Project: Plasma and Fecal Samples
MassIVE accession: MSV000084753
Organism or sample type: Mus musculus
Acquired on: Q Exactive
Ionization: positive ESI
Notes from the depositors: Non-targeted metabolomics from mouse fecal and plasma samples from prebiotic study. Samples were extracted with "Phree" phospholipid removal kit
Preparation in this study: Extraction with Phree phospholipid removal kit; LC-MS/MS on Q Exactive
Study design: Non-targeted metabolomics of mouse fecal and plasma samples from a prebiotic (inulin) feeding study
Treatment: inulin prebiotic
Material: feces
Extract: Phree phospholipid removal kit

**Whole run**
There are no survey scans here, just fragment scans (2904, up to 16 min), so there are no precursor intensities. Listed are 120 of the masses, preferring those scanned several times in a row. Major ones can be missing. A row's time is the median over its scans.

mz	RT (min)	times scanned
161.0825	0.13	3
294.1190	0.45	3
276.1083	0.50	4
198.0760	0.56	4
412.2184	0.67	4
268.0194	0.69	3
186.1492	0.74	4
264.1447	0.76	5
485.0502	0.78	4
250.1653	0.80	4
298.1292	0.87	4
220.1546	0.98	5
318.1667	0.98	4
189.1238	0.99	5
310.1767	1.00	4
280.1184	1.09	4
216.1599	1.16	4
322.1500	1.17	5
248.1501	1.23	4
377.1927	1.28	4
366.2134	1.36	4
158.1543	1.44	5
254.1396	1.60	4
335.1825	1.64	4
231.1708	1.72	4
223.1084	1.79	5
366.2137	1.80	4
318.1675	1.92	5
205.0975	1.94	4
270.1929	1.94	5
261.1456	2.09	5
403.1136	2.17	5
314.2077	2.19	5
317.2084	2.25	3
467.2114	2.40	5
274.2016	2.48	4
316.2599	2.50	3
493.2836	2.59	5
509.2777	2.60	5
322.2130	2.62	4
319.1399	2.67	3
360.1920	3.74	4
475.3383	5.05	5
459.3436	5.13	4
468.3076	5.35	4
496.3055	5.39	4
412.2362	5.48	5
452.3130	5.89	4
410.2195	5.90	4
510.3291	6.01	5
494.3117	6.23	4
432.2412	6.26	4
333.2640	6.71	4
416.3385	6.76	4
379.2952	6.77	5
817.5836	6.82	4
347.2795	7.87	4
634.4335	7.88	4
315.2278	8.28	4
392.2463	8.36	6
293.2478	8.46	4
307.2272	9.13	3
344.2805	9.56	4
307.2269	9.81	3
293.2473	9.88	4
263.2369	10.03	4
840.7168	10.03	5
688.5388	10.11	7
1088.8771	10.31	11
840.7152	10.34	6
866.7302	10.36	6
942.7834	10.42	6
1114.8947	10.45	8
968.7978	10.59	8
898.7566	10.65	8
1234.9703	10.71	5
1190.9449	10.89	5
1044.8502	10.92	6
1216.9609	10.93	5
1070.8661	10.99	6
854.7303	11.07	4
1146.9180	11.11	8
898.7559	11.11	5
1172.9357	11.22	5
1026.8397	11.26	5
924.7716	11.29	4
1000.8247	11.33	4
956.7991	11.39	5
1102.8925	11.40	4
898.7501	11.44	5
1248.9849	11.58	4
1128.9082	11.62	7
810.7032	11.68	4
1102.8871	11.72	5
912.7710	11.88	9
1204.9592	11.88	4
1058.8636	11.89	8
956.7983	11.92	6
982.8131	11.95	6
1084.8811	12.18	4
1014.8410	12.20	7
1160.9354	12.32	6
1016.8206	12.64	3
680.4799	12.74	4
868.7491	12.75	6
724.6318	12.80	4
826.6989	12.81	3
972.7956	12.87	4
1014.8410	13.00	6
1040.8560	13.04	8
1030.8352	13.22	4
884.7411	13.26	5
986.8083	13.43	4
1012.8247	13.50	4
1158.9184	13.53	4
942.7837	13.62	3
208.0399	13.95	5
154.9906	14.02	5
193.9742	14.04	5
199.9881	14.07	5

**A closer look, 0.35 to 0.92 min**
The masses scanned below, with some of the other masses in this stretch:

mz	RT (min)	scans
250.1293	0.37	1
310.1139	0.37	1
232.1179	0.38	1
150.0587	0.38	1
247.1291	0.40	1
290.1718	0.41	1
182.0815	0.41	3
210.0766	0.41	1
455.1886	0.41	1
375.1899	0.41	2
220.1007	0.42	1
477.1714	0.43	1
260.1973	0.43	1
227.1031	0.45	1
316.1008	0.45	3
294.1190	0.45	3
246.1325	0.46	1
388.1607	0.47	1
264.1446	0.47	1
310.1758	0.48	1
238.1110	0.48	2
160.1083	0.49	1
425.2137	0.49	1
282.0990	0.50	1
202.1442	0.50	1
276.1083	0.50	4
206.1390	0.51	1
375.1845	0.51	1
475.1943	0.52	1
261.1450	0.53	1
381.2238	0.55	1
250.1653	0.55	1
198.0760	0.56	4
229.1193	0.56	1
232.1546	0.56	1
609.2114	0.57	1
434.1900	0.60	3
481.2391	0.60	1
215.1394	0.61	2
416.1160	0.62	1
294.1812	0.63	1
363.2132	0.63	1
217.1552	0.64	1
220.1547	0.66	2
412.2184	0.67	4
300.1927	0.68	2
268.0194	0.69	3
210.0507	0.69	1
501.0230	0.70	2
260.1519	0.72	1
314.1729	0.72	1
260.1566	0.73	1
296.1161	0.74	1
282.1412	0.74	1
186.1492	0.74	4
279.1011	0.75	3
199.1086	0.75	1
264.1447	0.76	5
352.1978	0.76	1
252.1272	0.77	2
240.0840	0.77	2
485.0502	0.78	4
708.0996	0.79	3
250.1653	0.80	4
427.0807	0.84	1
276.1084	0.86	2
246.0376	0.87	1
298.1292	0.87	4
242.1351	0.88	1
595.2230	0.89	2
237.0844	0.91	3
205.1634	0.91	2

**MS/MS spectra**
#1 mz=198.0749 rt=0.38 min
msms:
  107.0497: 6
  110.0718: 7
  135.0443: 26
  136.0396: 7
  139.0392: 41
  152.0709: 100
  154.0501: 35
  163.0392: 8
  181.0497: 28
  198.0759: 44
[M+H]+ of C9H11NO4; a weak lead is dopa, NC(Cc1ccc(O)c(O)c1)C(=O)O or something close to it. Likely class: Carboxylic acids and derivatives.
Assigned peaks: 107.0497 = C7H7O+; 135.0443 = C8H7O2+; 136.0396 = C7H6NO2+; 139.0392 = C7H7O3+; 152.0709 = C8H10NO2+; 154.0501 = C7H8NO3+; 163.0392 = C9H7O3+; 181.0497 = C9H9O4+; 198.0759 = C9H12NO4+ (precursor)
Possible structures for C9H11NO4 [M+H]+ (probability): dopa, NC(Cc1ccc(O)c(O)c1)C(=O)O: 46%; none of these: 54%

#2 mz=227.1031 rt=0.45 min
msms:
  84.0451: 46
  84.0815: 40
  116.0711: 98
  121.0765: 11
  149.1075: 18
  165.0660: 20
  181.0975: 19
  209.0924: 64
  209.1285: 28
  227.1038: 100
Best ion formula, uncertain: C10H15N2O4+. Another ion of the same compound would help confirm this.
Assigned peaks: 84.0451 = C4H6NO+; 84.0815 = C5H10N+; 116.0711 = C5H10NO2+; 121.0765 = C7H9N2+; 149.1075 = C9H13N2+; 165.0660 = C8H9N2O2+; 181.0975 = C9H13N2O2+; 209.0924 = C10H13N2O3+; 227.1038 = C10H15N2O4+ (precursor)

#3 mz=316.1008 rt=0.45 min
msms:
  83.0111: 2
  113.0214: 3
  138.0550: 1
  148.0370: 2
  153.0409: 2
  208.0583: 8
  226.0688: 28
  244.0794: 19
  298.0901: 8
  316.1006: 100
Putatively N-Acetylmuramic Acid (C11H19NO8, [M+Na]+): CC(O)=NC1C(O)OC(CO)C(O)C1OC(C)C(=O)O. Class: Organooxygen compounds.
Assigned peaks: 83.0111 = C2H4NaO2+; 113.0214 = C3H6NaO3+; 138.0550 = C7H8NO2+; 148.0370 = C6H7NNaO2+; 208.0583 = C8H11NNaO4+; 226.0688 = C8H13NNaO5+; 244.0794 = C8H15NNaO6+; 298.0901 = C11H17NNaO7+; 316.1006 = C11H19NNaO8+ (precursor)

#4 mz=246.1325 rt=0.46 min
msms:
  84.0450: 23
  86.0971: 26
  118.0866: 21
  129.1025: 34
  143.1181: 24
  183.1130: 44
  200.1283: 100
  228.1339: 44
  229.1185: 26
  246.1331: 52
Best ion formula, uncertain: C11H20NO5+. Likely class: Carboxylic acids and derivatives. This scan alone may not settle the call.
Assigned peaks: 84.0450 = C4H6NO+; 86.0971 = C5H12N+; 118.0866 = C5H12NO2+; 200.1283 = C10H18NO3+; 246.1331 = C11H20NO5+ (precursor)

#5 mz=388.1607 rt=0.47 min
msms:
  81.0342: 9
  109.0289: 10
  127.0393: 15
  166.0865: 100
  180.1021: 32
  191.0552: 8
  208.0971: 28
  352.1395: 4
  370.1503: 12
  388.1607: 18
Ion formula C17H26NO9+; adduct and structure open.
Assigned peaks: 81.0342 = C5H5O+; 109.0289 = C6H5O2+; 127.0393 = C6H7O3+; 166.0865 = C9H12NO2+; 180.1021 = C10H14NO2+; 191.0552 = C7H11O6+; 208.0971 = C11H14NO3+; 352.1395 = C17H22NO7+; 370.1503 = C17H24NO8+; 388.1607 = C17H26NO9+ (precursor)

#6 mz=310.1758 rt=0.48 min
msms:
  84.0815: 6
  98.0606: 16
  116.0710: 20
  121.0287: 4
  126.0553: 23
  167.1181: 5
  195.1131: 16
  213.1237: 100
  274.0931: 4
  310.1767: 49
Likely Pro-Pro-Pro, O=C(O)C1CCCN1C(=O)C1CCCN1C(=O)C1CCCN1 or a close isomer (C15H23N3O4, [M+H]+). Likely class: Polypeptides.
Assigned peaks: 84.0815 = C5H10N+; 98.0606 = C5H8NO+; 116.0710 = C5H10NO2+; 126.0553 = C6H8NO2+; 167.1181 = C9H15N2O+; 195.1131 = C10H15N2O2+; 213.1237 = C10H17N2O3+; 310.1767 = C15H24N3O4+ (precursor)

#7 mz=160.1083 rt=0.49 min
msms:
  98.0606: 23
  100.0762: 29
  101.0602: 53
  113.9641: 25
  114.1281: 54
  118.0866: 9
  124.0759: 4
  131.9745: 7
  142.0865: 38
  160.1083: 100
Best ion formula, uncertain: C6H14N3O2+.

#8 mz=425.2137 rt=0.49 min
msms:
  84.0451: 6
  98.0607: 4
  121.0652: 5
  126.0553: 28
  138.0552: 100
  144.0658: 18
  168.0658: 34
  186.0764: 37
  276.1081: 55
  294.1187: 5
By mass alone: 144.0658 C6H10NO3+, 126.0553 C6H8NO2+, 84.0451 C4H6NO+. No confident formula. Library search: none.

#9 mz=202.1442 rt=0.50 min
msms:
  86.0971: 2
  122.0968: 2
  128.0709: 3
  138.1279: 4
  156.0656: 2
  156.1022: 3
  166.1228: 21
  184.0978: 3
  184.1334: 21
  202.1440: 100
Ion C10H20NO3+, likely [M+H]+ of C10H19NO3; structure open.
Assigned peaks: 86.0971 = C5H12N+; 122.0968 = C8H12N+; 128.0709 = C6H10NO2+; 138.1279 = C9H16N+; 156.1022 = C8H14NO2+; 166.1228 = C10H16NO+; 184.1334 = C10H18NO2+; 202.1440 = C10H20NO3+ (precursor)

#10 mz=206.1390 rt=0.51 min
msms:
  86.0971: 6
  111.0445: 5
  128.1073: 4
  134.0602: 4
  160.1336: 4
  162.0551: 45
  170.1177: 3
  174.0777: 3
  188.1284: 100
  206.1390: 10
Ion C9H20NO4+, likely [M+H]+ of C9H19NO4; structure open.
Assigned peaks: 86.0971 = C5H12N+; 111.0445 = C6H7O2+; 188.1284 = C9H18NO3+; 206.1390 = C9H20NO4+ (precursor)
Possible structures for C9H19NO4 [M+H]+ (probability): 1-butylpiperidine-2,3,4,5-tetrol, CCCCN1CC(O)C(O)C(O)C1O: 13%; none of these: 87%

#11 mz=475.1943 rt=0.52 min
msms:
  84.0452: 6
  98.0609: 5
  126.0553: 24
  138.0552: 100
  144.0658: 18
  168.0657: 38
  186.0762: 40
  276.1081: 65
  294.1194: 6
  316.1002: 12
By mass alone: 144.0658 C6H10NO3+, 126.0553 C6H8NO2+, 84.0452 C4H6NO+. Candidate ion formulas, none certain: C20H31N2O11+, score 0.09. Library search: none.

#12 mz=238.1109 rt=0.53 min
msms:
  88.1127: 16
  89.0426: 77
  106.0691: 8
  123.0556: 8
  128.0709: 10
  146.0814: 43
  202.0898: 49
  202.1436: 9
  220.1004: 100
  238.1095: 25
Ion C9H20NO4S+, likely [M+H]+ of C9H19NO4S; structure open. Likely class: Organooxygen compounds.
Assigned peaks: 88.1127 = C5H14N+; 89.0426 = C4H9S+; 106.0691 = C4H12NS+; 128.0709 = C6H10NO2+; 146.0814 = C6H12NO3+; 202.0898 = C9H16NO2S+; 220.1004 = C9H18NO3S+; 238.1095 = C9H20NO4S+ (precursor)
Possible structures for C9H19NO4S [M+H]+ (probability): CSCCCNCC(=O)C(O)C(O)CO (in silico): 19%; none of these: 81%

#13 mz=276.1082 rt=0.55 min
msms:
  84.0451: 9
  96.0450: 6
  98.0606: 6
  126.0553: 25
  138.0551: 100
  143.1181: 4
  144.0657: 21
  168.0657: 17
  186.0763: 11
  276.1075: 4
Ion formula C11H18NO7+; adduct and structure open. Likely class: Organooxygen compounds.
Assigned peaks: 84.0451 = C4H6NO+; 96.0450 = C5H6NO+; 98.0606 = C5H8NO+; 126.0553 = C6H8NO2+; 138.0551 = C7H8NO2+; 144.0657 = C6H10NO3+; 168.0657 = C8H10NO3+; 186.0763 = C8H12NO4+; 276.1075 = C11H18NO7+ (precursor)

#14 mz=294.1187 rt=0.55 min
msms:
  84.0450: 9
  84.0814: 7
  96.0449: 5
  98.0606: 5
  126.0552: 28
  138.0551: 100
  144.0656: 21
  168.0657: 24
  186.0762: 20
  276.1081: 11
Appears at about the same time as scan 3, and the two masses fit one molecule, C11H19NO8, as [M+Na]+ there and [M+H]+ here. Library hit: N-Acetylmuramic Acid; C11H19NO8; [M+H]+; C1(CO)OC(O)C(N=C(C)O)C(OC(C)C(=O)O)C1O. Belongs to Organic oxygen compounds > Organooxygen compounds.
Assigned peaks: 84.0450 = C4H6NO+; 96.0449 = C5H6NO+; 98.0606 = C5H8NO+; 126.0552 = C6H8NO2+; 138.0551 = C7H8NO2+; 144.0656 = C6H10NO3+; 168.0657 = C8H10NO3+; 186.0762 = C8H12NO4+; 276.1081 = C11H18NO7+

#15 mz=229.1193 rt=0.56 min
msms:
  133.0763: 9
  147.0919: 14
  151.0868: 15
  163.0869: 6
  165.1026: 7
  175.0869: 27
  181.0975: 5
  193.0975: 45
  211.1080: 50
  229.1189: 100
Ion C10H17N2O4+, likely [M+H]+ of C10H16N2O4; structure open. Likely class: Diazines.
Assigned peaks: 133.0763 = C8H9N2+; 147.0919 = C9H11N2+; 151.0868 = C8H11N2O+; 163.0869 = C9H11N2O+; 165.1026 = C9H13N2O+; 175.0869 = C10H11N2O+; 181.0975 = C9H13N2O2+; 193.0975 = C10H13N2O2+; 211.1080 = C10H15N2O3+; 229.1189 = C10H17N2O4+ (precursor)

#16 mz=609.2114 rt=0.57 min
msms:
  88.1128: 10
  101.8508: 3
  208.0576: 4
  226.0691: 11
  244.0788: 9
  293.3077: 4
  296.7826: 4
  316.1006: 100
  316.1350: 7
Likely N-Acetylmuramic Acid, CC(=O)NC1C(O)OC(CO)C(O)C1OC(C)C(=O)O or a close isomer (C11H19NO8, [2M+Na]+). Likely class: Organooxygen compounds. Another ion of the same compound would help confirm this.
Assigned peaks: 88.1128 = C5H14N+; 226.0691 = C8H13NNaO5+; 244.0788 = C8H15NNaO6+; 316.1006 = C11H19NNaO8+; 316.1350 = C21H18NO2+

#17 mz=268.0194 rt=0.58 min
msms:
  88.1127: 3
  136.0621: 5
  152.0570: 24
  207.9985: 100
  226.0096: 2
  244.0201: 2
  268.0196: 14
Losses from the precursor: C2H4O2 to 207.9985. Candidate ion formulas, none certain: C5H12NNaO8P+, score 0.47; C12H11ClNO2S+, score 0.46. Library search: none.

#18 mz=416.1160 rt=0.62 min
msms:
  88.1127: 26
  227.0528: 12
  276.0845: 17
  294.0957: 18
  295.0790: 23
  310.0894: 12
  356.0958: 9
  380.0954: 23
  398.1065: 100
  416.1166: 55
Best ion formula, uncertain: C15H23NNaO11+.
Assigned peaks: 88.1127 = C5H14N+; 227.0528 = C8H12NaO6+; 276.0845 = C12H15NNaO5+; 294.0957 = C12H17NNaO6+; 295.0790 = C12H16NaO7+; 310.0894 = C12H17NNaO7+; 356.0958 = C13H19NNaO9+; 398.1065 = C15H21NNaO10+; 416.1166 = C15H23NNaO11+ (precursor)
Possible structures for C15H23NO11 [M+Na]+ (probability): CC(=O)NC1C(O)CC(O)(C(=O)O)OC1C(OC(C)=O)C(O)COC(C)=O: 16%; none of these: 84%

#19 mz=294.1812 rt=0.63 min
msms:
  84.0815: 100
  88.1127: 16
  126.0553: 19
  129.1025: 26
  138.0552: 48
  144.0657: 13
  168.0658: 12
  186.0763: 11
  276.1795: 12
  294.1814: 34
Ion formula C15H24N3O3+; adduct and structure open. Likely class: Carboxylic acids and derivatives.
Assigned peaks: 84.0815 = C5H10N+; 88.1127 = C5H14N+; 126.0553 = C6H8NO2+; 129.1025 = C6H13N2O+; 138.0552 = C7H8NO2+; 144.0657 = C6H10NO3+; 168.0658 = C8H10NO3+; 294.1814 = C15H24N3O3+ (precursor)

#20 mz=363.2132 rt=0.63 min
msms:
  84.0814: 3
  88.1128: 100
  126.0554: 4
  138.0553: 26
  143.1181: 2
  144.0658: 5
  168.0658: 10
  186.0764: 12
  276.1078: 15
Candidate ion formulas, none certain: C16H31N2O7+, score 0.81. Assuming C16H31N2O7+: assigned ions: 276.1078 C11H18NO7+, 186.0764 C8H12NO4+, 168.0658 C8H10NO3+, 144.0658 C6H10NO3+, 138.0553 C7H8NO2+, 88.1128 C5H14N+. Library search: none.

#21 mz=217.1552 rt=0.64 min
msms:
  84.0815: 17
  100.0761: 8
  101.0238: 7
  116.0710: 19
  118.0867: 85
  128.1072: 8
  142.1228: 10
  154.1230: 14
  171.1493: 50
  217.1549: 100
Ion C10H21N2O3+, likely [M+H]+ of C10H20N2O3; structure open. Likely class: Carboxylic acids and derivatives.
Assigned peaks: 84.0815 = C5H10N+; 100.0761 = C5H10NO+; 101.0238 = C4H5O3+; 116.0710 = C5H10NO2+; 118.0867 = C5H12NO2+; 128.1072 = C7H14NO+; 142.1228 = C8H16NO+; 154.1230 = C9H16NO+; 171.1493 = C9H19N2O+; 217.1549 = C10H21N2O3+ (precursor)

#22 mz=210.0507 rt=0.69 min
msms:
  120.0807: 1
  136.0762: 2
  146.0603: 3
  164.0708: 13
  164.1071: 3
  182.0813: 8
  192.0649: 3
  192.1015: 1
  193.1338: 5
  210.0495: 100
No confident formula. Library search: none.

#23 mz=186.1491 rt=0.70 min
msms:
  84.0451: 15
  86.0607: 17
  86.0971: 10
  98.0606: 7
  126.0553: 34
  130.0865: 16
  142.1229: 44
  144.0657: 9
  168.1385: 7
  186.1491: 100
Ion formula C10H20NO2+; adduct and structure open.
Assigned peaks: 84.0451 = C4H6NO+; 86.0607 = C4H8NO+; 86.0971 = C5H12N+; 98.0606 = C5H8NO+; 130.0865 = C6H12NO2+; 142.1229 = C8H16NO+; 168.1385 = C10H18NO+; 186.1491 = C10H20NO2+ (precursor)

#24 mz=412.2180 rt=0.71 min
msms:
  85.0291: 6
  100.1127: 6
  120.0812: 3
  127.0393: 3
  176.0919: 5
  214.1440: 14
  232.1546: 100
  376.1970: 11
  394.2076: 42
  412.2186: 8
Best ion formula, uncertain: C17H34NO10+. Likely class: Organooxygen compounds.
Assigned peaks: 85.0291 = C4H5O2+; 100.1127 = C6H14N+; 176.0919 = C7H14NO4+; 214.1440 = C11H20NO3+; 232.1546 = C11H22NO4+; 376.1970 = C17H30NO8+; 394.2076 = C17H32NO9+; 412.2186 = C17H34NO10+ (precursor)

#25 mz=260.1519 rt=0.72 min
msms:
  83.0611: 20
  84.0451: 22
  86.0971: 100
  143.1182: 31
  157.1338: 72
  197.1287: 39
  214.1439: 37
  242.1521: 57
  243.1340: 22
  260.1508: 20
Ion C12H22NO5+, likely [M+H]+ of C12H21NO5; structure open. Much of the strong signal is not assigned to this ion.

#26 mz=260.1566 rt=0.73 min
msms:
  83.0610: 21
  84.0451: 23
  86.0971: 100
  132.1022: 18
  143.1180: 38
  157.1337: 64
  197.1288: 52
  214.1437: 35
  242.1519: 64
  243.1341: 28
By mass alone: 83.0610 C4H7N2+. No confident formula. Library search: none.

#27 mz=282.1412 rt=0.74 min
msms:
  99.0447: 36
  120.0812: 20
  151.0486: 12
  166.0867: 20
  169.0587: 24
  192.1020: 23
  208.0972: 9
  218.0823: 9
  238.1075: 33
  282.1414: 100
Best ion formula, uncertain: C11H21N3NaO4+. Another ion of the same compound would help confirm this.
Assigned peaks: 99.0447 = C5H7O2+; 120.0812 = C8H10N+; 151.0486 = C5H8N2NaO2+; 166.0867 = C9H12NO2+; 169.0587 = C5H10N2NaO3+; 192.1020 = C11H14NO2+; 208.0972 = C11H14NO3+; 282.1414 = C11H21N3NaO4+ (precursor)

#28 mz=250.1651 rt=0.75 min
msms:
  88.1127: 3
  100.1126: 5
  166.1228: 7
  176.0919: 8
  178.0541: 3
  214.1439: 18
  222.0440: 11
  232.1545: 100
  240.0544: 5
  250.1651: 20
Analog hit: *NC(C=O)C(O)C(O)C(O)CO with * = one 10:1 alkyl chain | [M+H]+ | delta -68.0626 | -C5H8. Formula C11H23NO5, [M+H]+. The formula is firmer than the structure.
Assigned peaks: 88.1127 = C5H14N+; 100.1126 = C6H14N+; 166.1228 = C10H16NO+; 176.0919 = C7H14NO4+; 214.1439 = C11H20NO3+; 232.1545 = C11H22NO4+; 250.1651 = C11H24NO5+ (precursor)

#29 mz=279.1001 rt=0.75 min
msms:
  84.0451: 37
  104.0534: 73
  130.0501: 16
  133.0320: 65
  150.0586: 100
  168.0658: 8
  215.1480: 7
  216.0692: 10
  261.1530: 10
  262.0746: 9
[M+H]+ of gamma-Glutamylmethionine (C10H18N2O5S); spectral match. CSCCC(NC(=O)CCC(N)C(=O)O)C(=O)O A positional isomer or stereoisomer could give the same spectrum. Compound class: Organic acids and derivatives / Carboxylic acids and derivatives.
Assigned peaks: 84.0451 = C4H6NO+; 104.0534 = C4H10NS+; 130.0501 = C5H8NO3+ (*C(=O)CCC(N)C(=O)O); 133.0320 = C5H9O2S+ (*C(CCSC)C(=O)O); 150.0586 = C5H12NO2S+ (*NC(CCSC)C(=O)O); 168.0658 = C8H10NO3+; 216.0692 = C9H14NO3S+; 262.0746 = C10H16NO5S+

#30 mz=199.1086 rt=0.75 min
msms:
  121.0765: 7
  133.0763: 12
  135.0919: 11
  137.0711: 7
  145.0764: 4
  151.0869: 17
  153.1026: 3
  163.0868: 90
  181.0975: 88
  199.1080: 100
Ion formula C9H15N2O3+; adduct and structure open. Likely class: Diazines.
Assigned peaks: 121.0765 = C7H9N2+; 133.0763 = C8H9N2+; 135.0919 = C8H11N2+; 137.0711 = C7H9N2O+; 145.0764 = C9H9N2+; 151.0869 = C8H11N2O+; 163.0868 = C9H11N2O+; 181.0975 = C9H13N2O2+; 199.1080 = C9H15N2O3+ (precursor)

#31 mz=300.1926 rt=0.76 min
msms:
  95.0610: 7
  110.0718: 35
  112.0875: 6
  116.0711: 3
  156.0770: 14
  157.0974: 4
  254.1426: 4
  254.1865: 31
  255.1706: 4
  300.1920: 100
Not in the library, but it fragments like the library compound (CCCCCC(C)NC(Cc1cnc[nH]1)C(=O)O) offset by +46.0055 = +CH2O2. Likely C14H25N3O4, observed as [M+H]+. The scaffold is a hypothesis.
Assigned peaks: 95.0610 = C5H7N2+; 110.0718 = C5H8N3+; 112.0875 = C5H10N3+; 156.0770 = C6H10N3O2+; 254.1865 = C13H24N3O2+; 300.1920 = C14H26N3O4+ (precursor)

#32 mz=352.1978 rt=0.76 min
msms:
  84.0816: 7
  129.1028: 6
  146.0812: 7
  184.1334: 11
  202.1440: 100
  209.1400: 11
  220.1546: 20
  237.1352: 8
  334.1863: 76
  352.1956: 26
Ion C15H30NO8+, likely [M+H]+ of C15H29NO8; structure open.
Assigned peaks: 84.0816 = C5H10N+; 146.0812 = C6H12NO3+; 184.1334 = C10H18NO2+; 202.1440 = C10H20NO3+; 220.1546 = C10H22NO4+; 334.1863 = C15H28NO7+; 352.1956 = C15H30NO8+ (precursor)

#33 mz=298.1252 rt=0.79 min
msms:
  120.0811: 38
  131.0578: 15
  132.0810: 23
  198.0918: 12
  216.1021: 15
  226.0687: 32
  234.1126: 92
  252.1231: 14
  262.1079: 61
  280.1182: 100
By mass alone: 132.0810 C9H10N+, 120.0811 C8H10N+. Possible markers: 120.0811 (phenylalanine immonium). No confident formula. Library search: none.

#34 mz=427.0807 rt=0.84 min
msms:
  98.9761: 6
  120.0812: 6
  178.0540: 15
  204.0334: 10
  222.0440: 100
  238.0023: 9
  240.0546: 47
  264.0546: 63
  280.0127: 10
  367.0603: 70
Losses from the precursor: C2H4O2 to 367.0603. Candidate ion formulas, none certain: C17H19N2O9S+, score 0.70. If right, neutral C17H18N2O9S, [M+H]+. Assuming C17H19N2O9S+: assigned ions: 367.0603 C15H15N2O7S+, 280.0127 C8H10NO8S+, 264.0546 C9H14NO6S+, 240.0546 C7H14NO6S+, 238.0023 C6H8NO7S+, 222.0440 C7H12NO5S+, 204.0334 C7H10NO4S+, 178.0540 C6H12NO3S+, 120.0812 C8H10N+. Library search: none.

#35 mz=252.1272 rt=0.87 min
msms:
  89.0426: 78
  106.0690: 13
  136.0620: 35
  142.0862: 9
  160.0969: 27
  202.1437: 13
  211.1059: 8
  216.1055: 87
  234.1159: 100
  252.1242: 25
Losses from the precursor: H2O to 234.1159, 2 H2O to 216.1055, C6H10O4 to 106.0690. Candidate ion formulas, none certain: C10H22NO4S+, score 0.66. If right, neutral C10H21NO4S, [M+H]+. Assuming C10H22NO4S+: fragment formulas: 234.1159 C10H20NO3S+, 216.1055 C10H18NO2S+, 202.1437 C10H20NO3+, 160.0969 C7H14NO3+, 142.0862 C7H12NO2+, 106.0690 C4H12NS+, 89.0426 C4H9S+. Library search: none.

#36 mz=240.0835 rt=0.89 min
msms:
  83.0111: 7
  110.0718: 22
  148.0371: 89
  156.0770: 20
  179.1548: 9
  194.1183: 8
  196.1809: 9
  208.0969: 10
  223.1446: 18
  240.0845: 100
No confident formula. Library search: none.

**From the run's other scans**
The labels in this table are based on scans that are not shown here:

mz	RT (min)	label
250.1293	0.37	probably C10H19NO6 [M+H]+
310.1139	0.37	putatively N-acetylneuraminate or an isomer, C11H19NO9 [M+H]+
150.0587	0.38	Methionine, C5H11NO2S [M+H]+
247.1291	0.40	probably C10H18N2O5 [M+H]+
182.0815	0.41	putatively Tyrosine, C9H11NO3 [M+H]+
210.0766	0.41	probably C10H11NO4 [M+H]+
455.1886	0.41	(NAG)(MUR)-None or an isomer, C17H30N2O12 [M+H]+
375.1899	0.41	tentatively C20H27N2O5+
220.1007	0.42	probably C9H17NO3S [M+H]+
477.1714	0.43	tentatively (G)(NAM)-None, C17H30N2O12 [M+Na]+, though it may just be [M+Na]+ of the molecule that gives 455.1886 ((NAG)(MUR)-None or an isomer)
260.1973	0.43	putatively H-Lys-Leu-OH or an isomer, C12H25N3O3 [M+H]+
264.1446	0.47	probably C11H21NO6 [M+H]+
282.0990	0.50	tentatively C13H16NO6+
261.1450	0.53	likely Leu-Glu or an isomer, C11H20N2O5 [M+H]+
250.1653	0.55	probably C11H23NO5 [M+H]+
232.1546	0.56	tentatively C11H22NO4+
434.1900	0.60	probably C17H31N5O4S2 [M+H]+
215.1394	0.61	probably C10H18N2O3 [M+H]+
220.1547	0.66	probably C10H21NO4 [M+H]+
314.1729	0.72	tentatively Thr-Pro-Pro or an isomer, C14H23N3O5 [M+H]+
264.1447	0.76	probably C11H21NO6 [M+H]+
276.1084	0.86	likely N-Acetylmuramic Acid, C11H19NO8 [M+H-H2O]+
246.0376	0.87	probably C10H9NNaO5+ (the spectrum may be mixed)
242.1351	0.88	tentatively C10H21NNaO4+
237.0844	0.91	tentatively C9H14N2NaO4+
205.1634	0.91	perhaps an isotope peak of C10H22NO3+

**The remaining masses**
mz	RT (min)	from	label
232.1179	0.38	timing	probably [M+H-H2O]+ of the molecule that gives 250.1293 (C10H19NO6)
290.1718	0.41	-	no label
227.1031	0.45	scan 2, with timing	probably [M+NH4]+ of the molecule that gives 210.0766 (C10H11NO4)
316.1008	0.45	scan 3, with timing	probably [M+Na]+ of the molecule that gives 294.1190 (putatively N-Acetylmuramic Acid)
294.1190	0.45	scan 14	putatively N-Acetylmuramic Acid, C11H19NO8 [M+H]+
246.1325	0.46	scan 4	tentatively C11H20NO5+
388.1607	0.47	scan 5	C17H26NO9+
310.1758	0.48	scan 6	likely Pro-Pro-Pro or an isomer, C15H23N3O4 [M+H]+
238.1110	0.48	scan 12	probably C9H19NO4S [M+H]+
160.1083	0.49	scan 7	tentatively C6H14N3O2+
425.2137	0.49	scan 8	no label
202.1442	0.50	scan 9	probably C10H19NO3 [M+H]+
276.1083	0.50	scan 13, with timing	probably [M+H-H2O]+ of the molecule that gives 294.1190 (putatively N-Acetylmuramic Acid)
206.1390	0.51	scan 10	probably C9H19NO4 [M+H]+
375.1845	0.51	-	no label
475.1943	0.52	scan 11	no label
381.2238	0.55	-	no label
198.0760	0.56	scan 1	tentatively dopa or an isomer, C9H11NO4 [M+H]+
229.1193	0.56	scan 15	probably C10H16N2O4 [M+H]+
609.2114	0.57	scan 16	likely N-Acetylmuramic Acid or an isomer, C11H19NO8 [2M+Na]+
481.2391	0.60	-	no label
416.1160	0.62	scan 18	tentatively C15H23NNaO11+
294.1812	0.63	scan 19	C15H24N3O3+
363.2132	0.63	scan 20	no label
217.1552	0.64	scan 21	probably C10H20N2O3 [M+H]+
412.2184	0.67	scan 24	tentatively C17H34NO10+
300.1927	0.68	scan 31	probably C14H25N3O4 [M+H]+
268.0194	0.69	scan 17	no label
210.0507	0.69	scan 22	no label
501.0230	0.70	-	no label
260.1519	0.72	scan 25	probably C12H21NO5 [M+H]+ (the spectrum may be mixed)
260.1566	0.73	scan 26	no label
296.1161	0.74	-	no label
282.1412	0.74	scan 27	tentatively C11H21N3NaO4+
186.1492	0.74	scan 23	C10H20NO2+
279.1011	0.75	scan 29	putatively gamma-Glutamylmethionine, C10H18N2O5S [M+H]+
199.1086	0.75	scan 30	C9H15N2O3+
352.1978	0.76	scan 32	probably C15H29NO8 [M+H]+
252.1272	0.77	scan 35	no label
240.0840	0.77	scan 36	no label
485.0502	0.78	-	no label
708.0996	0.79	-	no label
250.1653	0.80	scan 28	probably C11H23NO5 [M+H]+
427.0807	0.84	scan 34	no label
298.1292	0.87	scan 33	no label
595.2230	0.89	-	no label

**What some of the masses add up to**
- At 0.37 min, 2 masses probably come from one molecule, C10H19NO6: 250.1293 [M+H]+ and 232.1179 [M+H-H2O]+.
- At 0.41 min, 2 masses probably come from one molecule, C10H11NO4: 210.0766 [M+H]+ and 227.1031 [M+NH4]+.
- At 0.45 min, 3 masses probably come from one molecule, putatively N-Acetylmuramic Acid (C11H19NO8): 294.1190 [M+H]+, 316.1008 [M+Na]+ and 276.1083 [M+H-H2O]+.